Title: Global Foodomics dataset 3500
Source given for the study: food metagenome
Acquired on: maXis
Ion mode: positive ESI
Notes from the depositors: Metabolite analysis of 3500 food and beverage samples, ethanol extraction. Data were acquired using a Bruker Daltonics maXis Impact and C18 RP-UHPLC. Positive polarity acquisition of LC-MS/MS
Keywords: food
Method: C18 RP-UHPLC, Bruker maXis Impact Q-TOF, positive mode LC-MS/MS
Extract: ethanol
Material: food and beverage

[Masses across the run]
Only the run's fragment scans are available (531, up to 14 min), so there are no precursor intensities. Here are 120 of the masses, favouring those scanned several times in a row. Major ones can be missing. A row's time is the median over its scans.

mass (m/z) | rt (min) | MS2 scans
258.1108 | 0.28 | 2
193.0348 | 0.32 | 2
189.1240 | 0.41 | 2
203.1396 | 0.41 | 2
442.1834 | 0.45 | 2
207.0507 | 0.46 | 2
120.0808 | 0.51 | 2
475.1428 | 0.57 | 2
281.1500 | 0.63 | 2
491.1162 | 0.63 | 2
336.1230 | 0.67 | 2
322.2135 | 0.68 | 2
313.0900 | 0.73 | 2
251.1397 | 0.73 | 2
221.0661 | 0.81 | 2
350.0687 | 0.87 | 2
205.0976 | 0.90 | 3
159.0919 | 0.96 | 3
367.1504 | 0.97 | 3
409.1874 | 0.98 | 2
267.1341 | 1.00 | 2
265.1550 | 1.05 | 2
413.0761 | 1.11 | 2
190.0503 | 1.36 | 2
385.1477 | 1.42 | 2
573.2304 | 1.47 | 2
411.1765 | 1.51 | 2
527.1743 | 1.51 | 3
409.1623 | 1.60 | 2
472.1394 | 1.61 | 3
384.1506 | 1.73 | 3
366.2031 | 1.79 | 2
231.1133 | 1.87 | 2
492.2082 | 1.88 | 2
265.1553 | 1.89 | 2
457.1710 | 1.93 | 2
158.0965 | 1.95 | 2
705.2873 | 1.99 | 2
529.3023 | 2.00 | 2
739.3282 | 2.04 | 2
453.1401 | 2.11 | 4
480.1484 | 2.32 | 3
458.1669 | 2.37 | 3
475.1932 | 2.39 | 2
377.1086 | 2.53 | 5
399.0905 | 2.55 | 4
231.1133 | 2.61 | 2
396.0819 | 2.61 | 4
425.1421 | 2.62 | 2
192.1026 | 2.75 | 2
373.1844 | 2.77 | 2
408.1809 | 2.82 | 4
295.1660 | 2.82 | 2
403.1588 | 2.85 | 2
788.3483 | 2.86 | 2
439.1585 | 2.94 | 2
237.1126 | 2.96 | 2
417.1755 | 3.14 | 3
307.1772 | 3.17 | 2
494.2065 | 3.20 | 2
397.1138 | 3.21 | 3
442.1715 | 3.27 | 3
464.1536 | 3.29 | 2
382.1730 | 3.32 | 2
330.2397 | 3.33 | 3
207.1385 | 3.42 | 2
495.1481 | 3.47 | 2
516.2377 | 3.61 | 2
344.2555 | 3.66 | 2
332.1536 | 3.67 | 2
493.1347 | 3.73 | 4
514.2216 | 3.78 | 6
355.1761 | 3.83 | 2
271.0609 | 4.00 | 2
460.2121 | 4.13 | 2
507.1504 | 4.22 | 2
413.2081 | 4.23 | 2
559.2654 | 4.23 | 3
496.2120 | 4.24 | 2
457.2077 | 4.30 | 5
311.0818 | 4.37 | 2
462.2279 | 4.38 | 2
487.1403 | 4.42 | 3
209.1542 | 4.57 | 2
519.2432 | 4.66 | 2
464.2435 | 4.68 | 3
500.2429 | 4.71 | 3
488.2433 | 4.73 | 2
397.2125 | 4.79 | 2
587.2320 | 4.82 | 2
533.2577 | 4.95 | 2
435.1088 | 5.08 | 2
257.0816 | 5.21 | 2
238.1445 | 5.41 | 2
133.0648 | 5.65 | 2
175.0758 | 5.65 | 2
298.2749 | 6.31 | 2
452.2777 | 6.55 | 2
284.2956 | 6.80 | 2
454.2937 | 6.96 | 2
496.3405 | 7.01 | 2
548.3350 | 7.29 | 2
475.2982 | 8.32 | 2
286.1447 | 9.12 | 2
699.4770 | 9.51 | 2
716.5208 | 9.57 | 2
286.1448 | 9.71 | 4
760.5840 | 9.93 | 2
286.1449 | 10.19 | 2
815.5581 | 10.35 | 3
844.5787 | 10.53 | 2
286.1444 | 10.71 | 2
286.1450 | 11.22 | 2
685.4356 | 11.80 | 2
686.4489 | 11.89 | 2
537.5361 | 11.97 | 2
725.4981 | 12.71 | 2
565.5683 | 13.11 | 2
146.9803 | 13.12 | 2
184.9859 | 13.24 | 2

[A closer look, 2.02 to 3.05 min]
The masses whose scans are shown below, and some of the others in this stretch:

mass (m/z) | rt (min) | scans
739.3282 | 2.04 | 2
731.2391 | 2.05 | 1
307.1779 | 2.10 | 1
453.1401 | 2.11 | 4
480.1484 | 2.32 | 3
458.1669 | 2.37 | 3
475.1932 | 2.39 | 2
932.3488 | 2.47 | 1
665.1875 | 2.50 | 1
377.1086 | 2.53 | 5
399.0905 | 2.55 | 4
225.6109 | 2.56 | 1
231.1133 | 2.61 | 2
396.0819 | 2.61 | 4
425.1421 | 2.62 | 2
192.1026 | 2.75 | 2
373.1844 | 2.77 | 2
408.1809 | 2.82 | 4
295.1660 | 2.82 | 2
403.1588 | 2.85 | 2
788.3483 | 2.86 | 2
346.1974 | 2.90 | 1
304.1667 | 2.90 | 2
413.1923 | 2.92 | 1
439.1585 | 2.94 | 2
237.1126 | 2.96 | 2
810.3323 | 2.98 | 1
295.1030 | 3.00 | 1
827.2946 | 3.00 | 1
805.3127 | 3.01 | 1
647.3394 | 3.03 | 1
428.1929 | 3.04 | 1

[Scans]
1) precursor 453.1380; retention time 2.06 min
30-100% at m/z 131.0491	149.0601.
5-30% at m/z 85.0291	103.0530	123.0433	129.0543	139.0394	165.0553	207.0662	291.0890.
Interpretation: Tentatively Catechin 7-O-glucopyranoside, OCC1OC(Oc2cc(O)c3c(c2)OC(c2ccc(O)c(O)c2)C(O)C3)C(O)C(O)C1O or a related isomer (C21H24O11, [M+H]+). Confidence 0.51.
Annotated peaks: m/z 207.0662 C11H11O4+ | m/z 165.0553 C9H9O3+ | m/z 149.0601 C9H9O2+ | m/z 139.0394 C7H7O3+ | m/z 131.0491 C9H7O+ | m/z 129.0543 C6H9O3+ | m/z 123.0433 C7H7O2+ | m/z 85.0291 C4H5O2+

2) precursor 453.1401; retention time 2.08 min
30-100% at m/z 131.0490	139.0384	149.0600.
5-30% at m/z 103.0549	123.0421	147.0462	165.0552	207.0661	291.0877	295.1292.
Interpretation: Tentatively Catechin 7-O-glucopyranoside, OCC1OC(Oc2cc(O)c3c(c2)OC(c2ccc(O)c(O)c2)C(O)C3)C(O)C(O)C1O or a related isomer (C21H24O11, [M+H]+). Confidence 0.51. Likely class: Flavonoids.
Annotated peaks: m/z 291.0877 C15H15O6+ | m/z 207.0661 C11H11O4+ | m/z 165.0552 C9H9O3+ | m/z 149.0600 C9H9O2+ | m/z 139.0384 C7H7O3+ | m/z 131.0490 C9H7O+ | m/z 103.0549 C8H7+

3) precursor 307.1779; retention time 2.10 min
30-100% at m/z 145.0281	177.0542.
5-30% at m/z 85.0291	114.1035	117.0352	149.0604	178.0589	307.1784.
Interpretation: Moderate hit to Feruloyl agmatine, COc1cc(C=CC(=O)NCCCCN=C(N)N)ccc1O; C15H22N4O3 as [M+H]+. The formula is firmer than the structure.
Annotated peaks: m/z 307.1784 C15H23N4O3+ precursor | m/z 177.0542 C10H9O3+ | m/z 149.0604 C9H9O2+ | m/z 145.0281 C9H5O2+ | m/z 114.1035 C5H12N3+

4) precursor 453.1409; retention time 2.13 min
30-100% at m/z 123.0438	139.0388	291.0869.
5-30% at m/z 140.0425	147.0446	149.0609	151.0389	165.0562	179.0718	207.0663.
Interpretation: Tentatively Catechin 7-O-glucopyranoside, OCC1OC(Oc2cc(O)c3c(c2)OC(c2ccc(O)c(O)c2)C(O)C3)C(O)C(O)C1O or a related isomer (C21H24O11, [M+H]+). Confidence 0.52. Likely class: Flavonoids.
Structure candidates for C21H24O11 [M+H]+, most likely first: Catechin 7-O-glucopyranoside, OCC1OC(Oc2cc(O)c3c(c2)OC(c2ccc(O)c(O)c2)C(O)C3)C(O)C(O)C1O, p=34% | Catechin-5-O-glucoside, OCC1OC(Oc2cc(O)cc3c2CC(O)C(c2ccc(O)c(O)c2)O3)C(O)C(O)C1O, p=17% | Catechin 4'-O-glucopyranoside, OCC1OC(Oc2ccc(C3Oc4cc(O)cc(O)c4CC3O)cc2O)C(O)C(O)C1O, p=7% | Catechin 3'-glucoside, OCC1OC(Oc2cc(C3Oc4cc(O)cc(O)c4CC3O)ccc2O)C(O)C(O)C1O, p=5% | none of these, p=37%
Annotated peaks: m/z 291.0869 C15H15O6+ | m/z 207.0663 C11H11O4+ | m/z 151.0389 C8H7O3+ | m/z 147.0446 C9H7O2+ | m/z 139.0388 C7H7O3+ | m/z 123.0438 C7H7O2+

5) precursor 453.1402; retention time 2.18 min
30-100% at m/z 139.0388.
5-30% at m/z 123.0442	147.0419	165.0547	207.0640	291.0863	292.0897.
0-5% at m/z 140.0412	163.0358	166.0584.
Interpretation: Tentatively Catechin 7-O-glucopyranoside, OCC1OC(Oc2cc(O)c3c(c2)OC(c2ccc(O)c(O)c2)C(O)C3)C(O)C(O)C1O or a related isomer (C21H24O11, [M+H]+). Confidence 0.53. Likely class: Flavonoids.
Structure candidates for C21H24O11 [M+H]+, most likely first: Catechin 7-O-glucopyranoside, OCC1OC(Oc2cc(O)c3c(c2)OC(c2ccc(O)c(O)c2)C(O)C3)C(O)C(O)C1O, p=35% | Catechin-5-O-glucoside, OCC1OC(Oc2cc(O)cc3c2CC(O)C(c2ccc(O)c(O)c2)O3)C(O)C(O)C1O, p=17% | Catechin 4'-O-glucopyranoside, OCC1OC(Oc2ccc(C3Oc4cc(O)cc(O)c4CC3O)cc2O)C(O)C(O)C1O, p=7% | Catechin 3'-glucoside, OCC1OC(Oc2cc(C3Oc4cc(O)cc(O)c4CC3O)ccc2O)C(O)C(O)C1O, p=5% | none of these, p=36%
Annotated peaks: m/z 291.0863 C15H15O6+ | m/z 165.0547 C9H9O3+ | m/z 139.0388 C7H7O3+ | m/z 123.0442 C7H7O2+

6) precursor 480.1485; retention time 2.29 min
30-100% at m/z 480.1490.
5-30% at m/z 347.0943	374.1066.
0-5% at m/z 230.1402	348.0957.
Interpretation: amygdalin, N#CC(OC1OC(COC2OC(CO)C(O)C(O)C2O)C(O)C(O)C1O)c1ccccc1 or a close isomer (C20H27NO11, [M+Na]+). Confidence 0.93. Likely class: Organooxygen compounds. This scan alone may not settle the call.
Structure candidates for C20H27NO11 [M+Na]+, most likely first: amygdalin, N#CC(OC1OC(COC2OC(CO)C(O)C(O)C2O)C(O)C(O)C1O)c1ccccc1, p=43% | none of these, p=57%
Annotated peaks: m/z 480.1490 C20H27NNaO11+ precursor | m/z 347.0943 C12H20NaO10+

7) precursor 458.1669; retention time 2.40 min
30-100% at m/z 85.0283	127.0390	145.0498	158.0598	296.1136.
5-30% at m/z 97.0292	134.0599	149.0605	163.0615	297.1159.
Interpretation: Appears at about the same time as scan 6, and together they fit one molecule, C20H27NO11, as [M+Na]+ there and [M+H]+ here. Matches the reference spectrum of amygdalin. Formula C20H27NO11, ion [M+H]+, structure c1ccccc1C(C#N)OC1OC(COC2OC(CO)C(O)C(O)C2O)C(O)C(O)C1O. Regioisomers cannot be ruled out by MS2.
Annotated peaks: m/z 296.1136 C14H18NO6+ | m/z 158.0598 C10H8NO+ | m/z 145.0498 C6H9O4+ | m/z 134.0599 C8H8NO+ | m/z 127.0390 C6H7O3+ | m/z 97.0292 C5H5O2+ | m/z 85.0283 C4H5O2+

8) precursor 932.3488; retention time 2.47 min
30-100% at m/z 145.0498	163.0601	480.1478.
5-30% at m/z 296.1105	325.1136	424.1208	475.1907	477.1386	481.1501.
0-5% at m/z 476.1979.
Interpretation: [2M+NH4]+ of C20H27NO11; probably amygdalin, N#CC(OC1OC(COC2OC(CO)C(O)C(O)C2O)C(O)C(O)C1O)c1ccccc1 or a near isomer. This ion alone may not settle the call. Confidence 0.75.
Annotated peaks: m/z 424.1208 C14H22N3O12+ | m/z 325.1136 C12H21O10+ | m/z 163.0601 C6H11O5+ | m/z 145.0498 C6H9O4+

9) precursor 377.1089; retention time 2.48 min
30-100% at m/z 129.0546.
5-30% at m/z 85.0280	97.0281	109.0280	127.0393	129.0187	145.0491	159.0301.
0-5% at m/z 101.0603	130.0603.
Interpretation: Tentatively Furaneol 4-(6-malonylglucoside), CC1=C(OC2OC(COC(=O)CC(=O)O)C(O)C(O)C2O)C(=O)C(C)O1 or a related isomer (C15H20O11, [M+H]+). Confidence 0.54.
Annotated peaks: m/z 145.0491 C6H9O4+ | m/z 129.0546 C6H9O3+ | m/z 129.0187 C5H5O4+ | m/z 127.0393 C6H7O3+ | m/z 109.0280 C6H5O2+ | m/z 101.0603 C5H9O2+ | m/z 97.0281 C5H5O2+ | m/z 85.0280 C4H5O2+

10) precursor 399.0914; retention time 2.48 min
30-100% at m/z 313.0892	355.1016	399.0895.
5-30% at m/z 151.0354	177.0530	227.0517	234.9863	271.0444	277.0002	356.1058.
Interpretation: Elutes with scan 9, and together they fit one molecule, C15H20O11, as [M+H]+ there and [M+Na]+ here. Tentatively Furaneol 4-(6-malonylglucoside), CC1=C(OC2OC(COC(=O)CC(=O)O)C(O)C(O)C2O)C(=O)C(C)O1 or a related isomer (C15H20O11, [M+Na]+). Confidence 0.55.
Annotated peaks: m/z 399.0895 C15H20NaO11+ precursor | m/z 355.1016 C14H20NaO9+ loss of CO2 | m/z 313.0892 C12H18NaO8+ loss of C3H2O3 | m/z 271.0444 C11H11O8+ | m/z 227.0517 C8H12NaO6+ | m/z 177.0530 C8H10NaO3+

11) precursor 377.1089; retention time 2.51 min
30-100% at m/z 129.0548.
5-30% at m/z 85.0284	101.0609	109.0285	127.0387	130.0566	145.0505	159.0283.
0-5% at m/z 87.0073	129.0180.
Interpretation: Tentatively Furaneol 4-(6-malonylglucoside), CC1=C(OC2OC(COC(=O)CC(=O)O)C(O)C(O)C2O)C(=O)C(C)O1 or a related isomer (C15H20O11, [M+H]+). Confidence 0.54.
Annotated peaks: m/z 159.0283 C6H7O5+ | m/z 145.0505 C6H9O4+ | m/z 129.0548 C6H9O3+ | m/z 129.0180 C5H5O4+ | m/z 127.0387 C6H7O3+ | m/z 109.0285 C6H5O2+ | m/z 87.0073 C3H3O3+ | m/z 85.0284 C4H5O2+

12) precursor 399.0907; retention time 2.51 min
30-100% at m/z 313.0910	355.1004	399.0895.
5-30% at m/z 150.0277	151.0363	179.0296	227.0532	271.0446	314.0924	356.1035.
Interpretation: Appears at about the same time as scan 9, and the two masses fit one molecule, C15H20O11, as [M+H]+ there and [M+Na]+ here. Tentatively Furaneol 4-(6-malonylglucoside), CC1=C(OC2OC(COC(=O)CC(=O)O)C(O)C(O)C2O)C(=O)C(C)O1 or a related isomer (C15H20O11, [M+Na]+). Confidence 0.56.
Annotated peaks: m/z 399.0895 C15H20NaO11+ precursor | m/z 355.1004 C14H20NaO9+ loss of CO2 | m/z 271.0446 C11H11O8+ | m/z 227.0532 C8H12NaO6+ | m/z 151.0363 C6H8NaO3+

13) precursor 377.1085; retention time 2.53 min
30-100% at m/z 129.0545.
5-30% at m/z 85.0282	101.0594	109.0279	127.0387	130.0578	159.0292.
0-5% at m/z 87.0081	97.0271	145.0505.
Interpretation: Tentatively Furaneol 4-(6-malonylglucoside), CC1=C(OC2OC(COC(=O)CC(=O)O)C(O)C(O)C2O)C(=O)C(C)O1 or a related isomer (C15H20O11, [M+H]+). Confidence 0.54.
Annotated peaks: m/z 159.0292 C6H7O5+ | m/z 145.0505 C6H9O4+ | m/z 129.0545 C6H9O3+ | m/z 127.0387 C6H7O3+ | m/z 109.0279 C6H5O2+ | m/z 101.0594 C5H9O2+ | m/z 87.0081 C3H3O3+ | m/z 85.0282 C4H5O2+

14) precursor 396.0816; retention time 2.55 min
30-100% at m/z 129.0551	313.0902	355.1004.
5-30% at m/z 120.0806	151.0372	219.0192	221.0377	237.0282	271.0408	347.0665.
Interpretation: Tentative formulas, best first: C15H20FKN3O4S+ 0.52. If right, neutral C15H20FN3O4S, [M+K]+. Under C15H20FKN3O4S+: peaks explained: 271.0408 C10H16KO4S+, 237.0282 C8H10KN2O4+, 219.0192 C5H12KN2O3S+, 129.0551 C6H9O3+, 120.0806 C8H10N+.

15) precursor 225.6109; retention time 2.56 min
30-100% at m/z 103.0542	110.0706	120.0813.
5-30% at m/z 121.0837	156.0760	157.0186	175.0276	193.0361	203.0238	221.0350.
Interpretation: No annotation.

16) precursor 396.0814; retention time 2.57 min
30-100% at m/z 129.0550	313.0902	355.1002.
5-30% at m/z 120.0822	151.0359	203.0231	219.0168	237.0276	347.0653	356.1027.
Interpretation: Low-mass fragments fit 129.0550 C6H9O3+. Tentative formulas, best first: C14H19KN3O8+ 0.11.

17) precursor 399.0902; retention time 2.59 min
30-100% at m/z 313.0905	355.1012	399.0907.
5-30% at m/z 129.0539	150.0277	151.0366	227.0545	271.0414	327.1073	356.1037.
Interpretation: Elutes with scan 9, and the two masses fit one molecule, C15H20O11, as [M+H]+ there and [M+Na]+ here. Tentatively Furaneol 4-(6-malonylglucoside), CC1=C(OC2OC(COC(=O)CC(=O)O)C(O)C(O)C2O)C(=O)C(C)O1 or a related isomer (C15H20O11, [M+Na]+). Confidence 0.55.
Annotated peaks: m/z 399.0907 C15H20NaO11+ precursor | m/z 355.1012 C14H20NaO9+ loss of CO2 | m/z 313.0905 C12H18NaO8+ loss of C3H2O3 | m/z 271.0414 C9H12NaO8+ | m/z 227.0545 C10H11O6+ | m/z 151.0366 C6H8NaO3+ | m/z 129.0539 C6H9O3+

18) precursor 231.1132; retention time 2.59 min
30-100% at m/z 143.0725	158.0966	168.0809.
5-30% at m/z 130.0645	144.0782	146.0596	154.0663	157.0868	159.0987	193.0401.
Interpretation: Likely Tetrahydroharman-3-carboxylic acid, CC1NC(C(=O)O)Cc2c1[nH]c1ccccc21 (C13H14N2O2, [M+H]+). Confidence 0.80. Likely class: Harmala alkaloids. This scan alone may not settle the call.
Structure candidates for C13H14N2O2 [M+H]+, most likely first: Tetrahydroharman-3-carboxylic acid, CC1NC(C(=O)O)Cc2c1[nH]c1ccccc21, p=80% | none of these, p=20%
Annotated peaks: m/z 168.0809 C12H10N+ loss of CH5NO2 | m/z 158.0966 C11H12N+ loss of C2H3NO2 | m/z 146.0596 C9H8NO+ loss of C4H7NO | m/z 143.0725 C10H9N+• | m/z 130.0645 C9H8N+ indolylmethyl (quinolinium)

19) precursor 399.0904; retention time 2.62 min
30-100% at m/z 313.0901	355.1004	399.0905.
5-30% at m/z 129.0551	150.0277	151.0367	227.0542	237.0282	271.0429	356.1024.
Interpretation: Comes out with scan 9, and the two masses fit one molecule, C15H20O11, as [M+H]+ there and [M+Na]+ here. Tentatively Furaneol 4-(6-malonylglucoside), CC1=C(OC2OC(COC(=O)CC(=O)O)C(O)C(O)C2O)C(=O)C(C)O1 or a related isomer (C15H20O11, [M+Na]+). Confidence 0.55.
Annotated peaks: m/z 399.0905 C15H20NaO11+ precursor | m/z 355.1004 C14H20NaO9+ loss of CO2 | m/z 313.0901 C12H18NaO8+ loss of C3H2O3 | m/z 271.0429 C9H12NaO8+ | m/z 227.0542 C10H11O6+ | m/z 151.0367 C6H8NaO3+ | m/z 129.0551 C6H9O3+

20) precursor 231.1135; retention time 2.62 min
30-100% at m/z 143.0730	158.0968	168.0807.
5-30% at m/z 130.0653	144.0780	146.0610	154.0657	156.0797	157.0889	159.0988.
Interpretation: Putatively Tetrahydroharman-3-carboxylic acid (C13H14N2O2, [M+H]+): CC1NC(C(=O)O)Cc2c1[nH]c1ccccc21 Stereochemistry is not determined.
Annotated peaks: m/z 168.0807 C12H10N+ loss of CH5NO2 | m/z 158.0968 C11H12N+ loss of C2H3NO2 | m/z 157.0889 C11H11N+• | m/z 154.0657 C11H8N+ loss of C2H7NO2 | m/z 146.0610 C9H8NO+ loss of C4H7NO | m/z 143.0730 C10H9N+• | m/z 130.0653 C9H8N+ indolylmethyl (quinolinium)

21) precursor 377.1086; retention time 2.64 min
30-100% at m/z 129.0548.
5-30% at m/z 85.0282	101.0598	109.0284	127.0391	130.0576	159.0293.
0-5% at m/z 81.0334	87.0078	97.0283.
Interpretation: Tentatively Furaneol 4-(6-malonylglucoside), CC1=C(OC2OC(COC(=O)CC(=O)O)C(O)C(O)C2O)C(=O)C(C)O1 or a related isomer (C15H20O11, [M+H]+). Confidence 0.54.
Annotated peaks: m/z 159.0293 C6H7O5+ | m/z 129.0548 C6H9O3+ | m/z 127.0391 C6H7O3+ | m/z 109.0284 C6H5O2+ | m/z 101.0598 C5H9O2+ | m/z 97.0283 C5H5O2+ | m/z 87.0078 C3H3O3+ | m/z 85.0282 C4H5O2+ | m/z 81.0334 C5H5O+

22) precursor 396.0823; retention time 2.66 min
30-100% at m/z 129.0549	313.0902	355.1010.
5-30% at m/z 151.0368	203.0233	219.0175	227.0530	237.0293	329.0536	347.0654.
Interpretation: Low-mass fragments fit 129.0549 C6H9O3+.

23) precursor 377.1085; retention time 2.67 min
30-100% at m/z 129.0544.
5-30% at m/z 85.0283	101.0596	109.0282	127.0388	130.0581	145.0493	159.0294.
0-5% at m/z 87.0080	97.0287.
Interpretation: Tentatively Furaneol 4-(6-malonylglucoside), CC1=C(OC2OC(COC(=O)CC(=O)O)C(O)C(O)C2O)C(=O)C(C)O1 or a related isomer (C15H20O11, [M+H]+). Confidence 0.54.
Annotated peaks: m/z 159.0294 C6H7O5+ | m/z 145.0493 C6H9O4+ | m/z 129.0544 C6H9O3+ | m/z 127.0388 C6H7O3+ | m/z 109.0282 C6H5O2+ | m/z 101.0596 C5H9O2+ | m/z 97.0287 C5H5O2+ | m/z 87.0080 C3H3O3+ | m/z 85.0283 C4H5O2+

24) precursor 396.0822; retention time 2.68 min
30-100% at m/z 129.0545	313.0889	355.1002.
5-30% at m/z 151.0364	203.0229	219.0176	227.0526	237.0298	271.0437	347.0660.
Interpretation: Not annotated.

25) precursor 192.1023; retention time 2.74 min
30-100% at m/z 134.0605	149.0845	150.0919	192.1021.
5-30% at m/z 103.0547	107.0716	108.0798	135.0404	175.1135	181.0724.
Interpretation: The ion is C11H14NO2+. This scan alone may not settle the call. Confidence 0.98.
Annotated peaks: m/z 192.1021 C11H14NO2+ precursor | m/z 150.0919 C9H12NO+ loss of C2H2O | m/z 149.0845 C9H11NO+• | m/z 134.0605 C8H8NO+ loss of C3H6O | m/z 108.0798 C7H10N+ loss of C4H4O2 | m/z 103.0547 C8H7+ loss of C3H7NO2

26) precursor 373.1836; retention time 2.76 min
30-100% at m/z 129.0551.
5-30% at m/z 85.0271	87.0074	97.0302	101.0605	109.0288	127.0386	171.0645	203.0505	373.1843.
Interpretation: C16H30NaO8+; most likely C16H30O8 as [M+Na]+. No structure assigned. This scan alone may not settle the call. Confidence 0.90.
Annotated peaks: m/z 373.1843 C16H30NaO8+ precursor | m/z 171.0645 C8H11O4+ | m/z 129.0551 C6H9O3+ | m/z 127.0386 C6H7O3+ | m/z 109.0288 C6H5O2+ | m/z 101.0605 C5H9O2+ | m/z 87.0074 C3H3O3+

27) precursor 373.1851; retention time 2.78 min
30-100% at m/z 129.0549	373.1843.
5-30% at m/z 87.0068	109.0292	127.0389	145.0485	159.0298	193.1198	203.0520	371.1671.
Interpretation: C16H30NaO8+; most likely C16H30O8 as [M+Na]+. No structure assigned. This scan alone may not settle the call. Confidence 0.83.
Annotated peaks: m/z 373.1843 C16H30NaO8+ precursor | m/z 203.0520 C6H12NaO6+ | m/z 193.1198 C10H18NaO2+ | m/z 159.0298 C6H7O5+ | m/z 129.0549 C6H9O3+ | m/z 127.0389 C6H7O3+ | m/z 109.0292 C6H5O2+ | m/z 87.0068 C3H3O3+

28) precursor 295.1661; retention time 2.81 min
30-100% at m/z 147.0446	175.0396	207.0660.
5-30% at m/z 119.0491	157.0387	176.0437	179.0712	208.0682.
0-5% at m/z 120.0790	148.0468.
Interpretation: The ion is C15H23N2O4+. Confidence 0.99.
Annotated peaks: m/z 207.0660 C11H11O4+ loss of C4H12N2 | m/z 179.0712 C10H11O3+ | m/z 147.0446 C9H7O2+ | m/z 119.0491 C8H7O+

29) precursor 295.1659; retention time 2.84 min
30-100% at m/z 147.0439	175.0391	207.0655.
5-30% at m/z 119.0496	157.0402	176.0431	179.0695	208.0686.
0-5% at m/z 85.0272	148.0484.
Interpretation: The ion is C15H23N2O4+. Confidence 0.99.
Annotated peaks: m/z 207.0655 C11H11O4+ loss of C4H12N2 | m/z 179.0695 C10H11O3+ | m/z 157.0402 C9H5N2O+ | m/z 147.0439 C9H7O2+ | m/z 119.0496 C8H7O+

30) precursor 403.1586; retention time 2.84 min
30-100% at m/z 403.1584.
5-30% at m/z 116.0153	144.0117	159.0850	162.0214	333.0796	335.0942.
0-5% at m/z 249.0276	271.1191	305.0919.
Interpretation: Neutral losses: C5H8 to 335.0942.

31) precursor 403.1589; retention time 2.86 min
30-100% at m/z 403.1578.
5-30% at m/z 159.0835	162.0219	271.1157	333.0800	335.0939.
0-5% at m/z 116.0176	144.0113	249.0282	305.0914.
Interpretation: C16H28NaO10+; most likely C16H28O10 as [M+Na]+. No structure assigned.

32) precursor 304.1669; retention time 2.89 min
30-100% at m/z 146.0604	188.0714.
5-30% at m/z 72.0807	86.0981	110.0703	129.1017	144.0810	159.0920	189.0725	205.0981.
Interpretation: Tentatively Val-trp, CC(C)C(N)C(=O)NC(Cc1c[nH]c2ccccc12)C(=O)O or a related isomer (C16H21N3O3, [M+H]+). Confidence 0.61.
Annotated peaks: m/z 205.0981 C11H13N2O2+ loss of C5H9NO | m/z 188.0714 C11H10NO2+ | m/z 159.0920 C10H11N2+ | m/z 146.0604 C9H8NO+ | m/z 144.0810 C10H10N+ | m/z 129.1017 C6H13N2O+ | m/z 72.0807 C4H10N+

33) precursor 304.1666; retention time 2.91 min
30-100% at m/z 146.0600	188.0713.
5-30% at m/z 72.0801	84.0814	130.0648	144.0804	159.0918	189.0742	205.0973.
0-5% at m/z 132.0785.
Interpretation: Tentatively Val-trp, CC(C)C(N)C(=O)NC(Cc1c[nH]c2ccccc12)C(=O)O or a related isomer (C16H21N3O3, [M+H]+). Confidence 0.63.
Annotated peaks: m/z 205.0973 C11H13N2O2+ loss of C5H9NO | m/z 188.0713 C11H10NO2+ | m/z 159.0918 C10H11N2+ | m/z 146.0600 C9H8NO+ | m/z 144.0804 C10H10N+ | m/z 130.0648 C9H8N+ | m/z 84.0814 C5H10N+ | m/z 72.0801 C4H10N+

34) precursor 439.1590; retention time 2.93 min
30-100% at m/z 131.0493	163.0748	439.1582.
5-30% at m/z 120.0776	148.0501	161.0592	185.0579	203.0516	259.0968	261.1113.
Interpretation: No annotation.

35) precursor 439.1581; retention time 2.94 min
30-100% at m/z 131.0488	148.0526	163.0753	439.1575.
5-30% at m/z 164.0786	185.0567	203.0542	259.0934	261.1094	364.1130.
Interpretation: C19H28NaO10+; most likely C19H28O10 as [M+Na]+. No structure assigned. This scan alone may not settle the call. Confidence 0.85.
Structure candidates for C19H28O10 [M+Na]+, most likely first: COc1cc(C=CCO)ccc1OC(CO)COC1OC(CO)C(O)C(O)C1O, p=33% | none of these, p=67%
Annotated peaks: m/z 439.1575 C19H28NaO10+ precursor | m/z 364.1130 C16H21NaO8+• | m/z 261.1094 C13H18NaO4+ | m/z 259.0934 C13H16NaO4+ | m/z 203.0542 C8H11O6+ | m/z 185.0567 C10H10NaO2+ | m/z 163.0753 C10H11O2+ | m/z 148.0526 C9H8O2+• | m/z 131.0488 C9H7O+

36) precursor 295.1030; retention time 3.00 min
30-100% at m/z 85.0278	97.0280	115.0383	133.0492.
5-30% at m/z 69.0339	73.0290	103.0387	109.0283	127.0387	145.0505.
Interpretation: The ion is C11H19O9+. Confidence 1.00.
Annotated peaks: m/z 145.0505 C6H9O4+ | m/z 133.0492 C5H9O4+ | m/z 127.0387 C6H7O3+ | m/z 115.0383 C5H7O3+ | m/z 109.0283 C6H5O2+ | m/z 103.0387 C4H7O3+ | m/z 97.0280 C5H5O2+ | m/z 85.0278 C4H5O2+ | m/z 73.0290 C3H5O2+ | m/z 69.0339 C4H5O+

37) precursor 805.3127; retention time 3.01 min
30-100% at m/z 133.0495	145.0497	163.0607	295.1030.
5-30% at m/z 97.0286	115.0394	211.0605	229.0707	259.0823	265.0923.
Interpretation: Best ion formula, uncertain: C36H53O20+. Confidence 0.54.
Annotated peaks: m/z 295.1030 C11H19O9+ | m/z 265.0923 C10H17O8+ | m/z 259.0823 C11H15O7+ | m/z 229.0707 C10H13O6+ | m/z 211.0605 C10H11O5+ | m/z 163.0607 C6H11O5+ | m/z 145.0497 C6H9O4+ | m/z 133.0495 C5H9O4+ | m/z 115.0394 C5H7O3+ | m/z 97.0286 C5H5O2+

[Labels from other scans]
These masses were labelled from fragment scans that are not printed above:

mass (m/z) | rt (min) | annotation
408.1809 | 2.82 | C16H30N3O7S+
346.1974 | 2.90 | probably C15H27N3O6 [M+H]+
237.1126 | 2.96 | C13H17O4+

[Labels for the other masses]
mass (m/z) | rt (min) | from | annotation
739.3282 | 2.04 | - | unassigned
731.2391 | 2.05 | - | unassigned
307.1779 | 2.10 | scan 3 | tentatively Feruloyl agmatine or an isomer, C15H22N4O3 [M+H]+
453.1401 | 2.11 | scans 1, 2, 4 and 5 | tentatively Catechin 7-O-glucopyranoside or an isomer, C21H24O11 [M+H]+
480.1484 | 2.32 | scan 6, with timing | probably [M+Na]+ of the molecule that gives 458.1669 (putatively amygdalin or an isomer)
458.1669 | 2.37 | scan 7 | putatively amygdalin or an isomer, C20H27NO11 [M+H]+
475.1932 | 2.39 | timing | probably [M+NH4]+ of the molecule that gives 458.1669 (putatively amygdalin or an isomer)
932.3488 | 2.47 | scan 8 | likely amygdalin or an isomer, C20H27NO11 [2M+NH4]+
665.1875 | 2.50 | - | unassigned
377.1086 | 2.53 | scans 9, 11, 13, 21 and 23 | tentatively Furaneol 4-(6-malonylglucoside) or an isomer, C15H20O11 [M+H]+
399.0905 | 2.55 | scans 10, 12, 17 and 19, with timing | probably [M+Na]+ of the molecule that gives 377.1086 (tentatively Furaneol 4-(6-malonylglucoside) or an isomer)
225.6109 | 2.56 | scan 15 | unassigned
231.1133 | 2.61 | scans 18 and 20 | likely Tetrahydroharman-3-carboxylic acid, C13H14N2O2 [M+H]+
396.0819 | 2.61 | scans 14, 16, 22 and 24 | unassigned
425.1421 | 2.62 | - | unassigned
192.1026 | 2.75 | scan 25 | probably C11H14NO2+
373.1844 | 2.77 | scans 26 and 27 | probably C16H30O8 [M+Na]+
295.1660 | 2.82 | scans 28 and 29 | C15H23N2O4+
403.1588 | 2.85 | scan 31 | probably C16H28O10 [M+Na]+
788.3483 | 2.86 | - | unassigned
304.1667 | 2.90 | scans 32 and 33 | tentatively Val-trp or an isomer, C16H21N3O3 [M+H]+
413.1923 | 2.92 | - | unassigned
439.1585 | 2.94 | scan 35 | probably C19H28O10 [M+Na]+
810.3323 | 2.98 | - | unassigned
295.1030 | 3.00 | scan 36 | C11H19O9+
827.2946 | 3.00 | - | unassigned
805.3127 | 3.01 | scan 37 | tentatively C36H53O20+
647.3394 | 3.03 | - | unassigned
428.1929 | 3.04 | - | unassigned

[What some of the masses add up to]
- At 2.37 min, 3 masses probably come from one molecule, putatively amygdalin or an isomer (C20H27NO11): 458.1669 [M+H]+, 480.1484 [M+Na]+ and 475.1932 [M+NH4]+.
- At 2.53 min, 2 masses probably come from one molecule, tentatively Furaneol 4-(6-malonylglucoside) or an isomer (C15H20O11): 377.1086 [M+H]+ and 399.0905 [M+Na]+.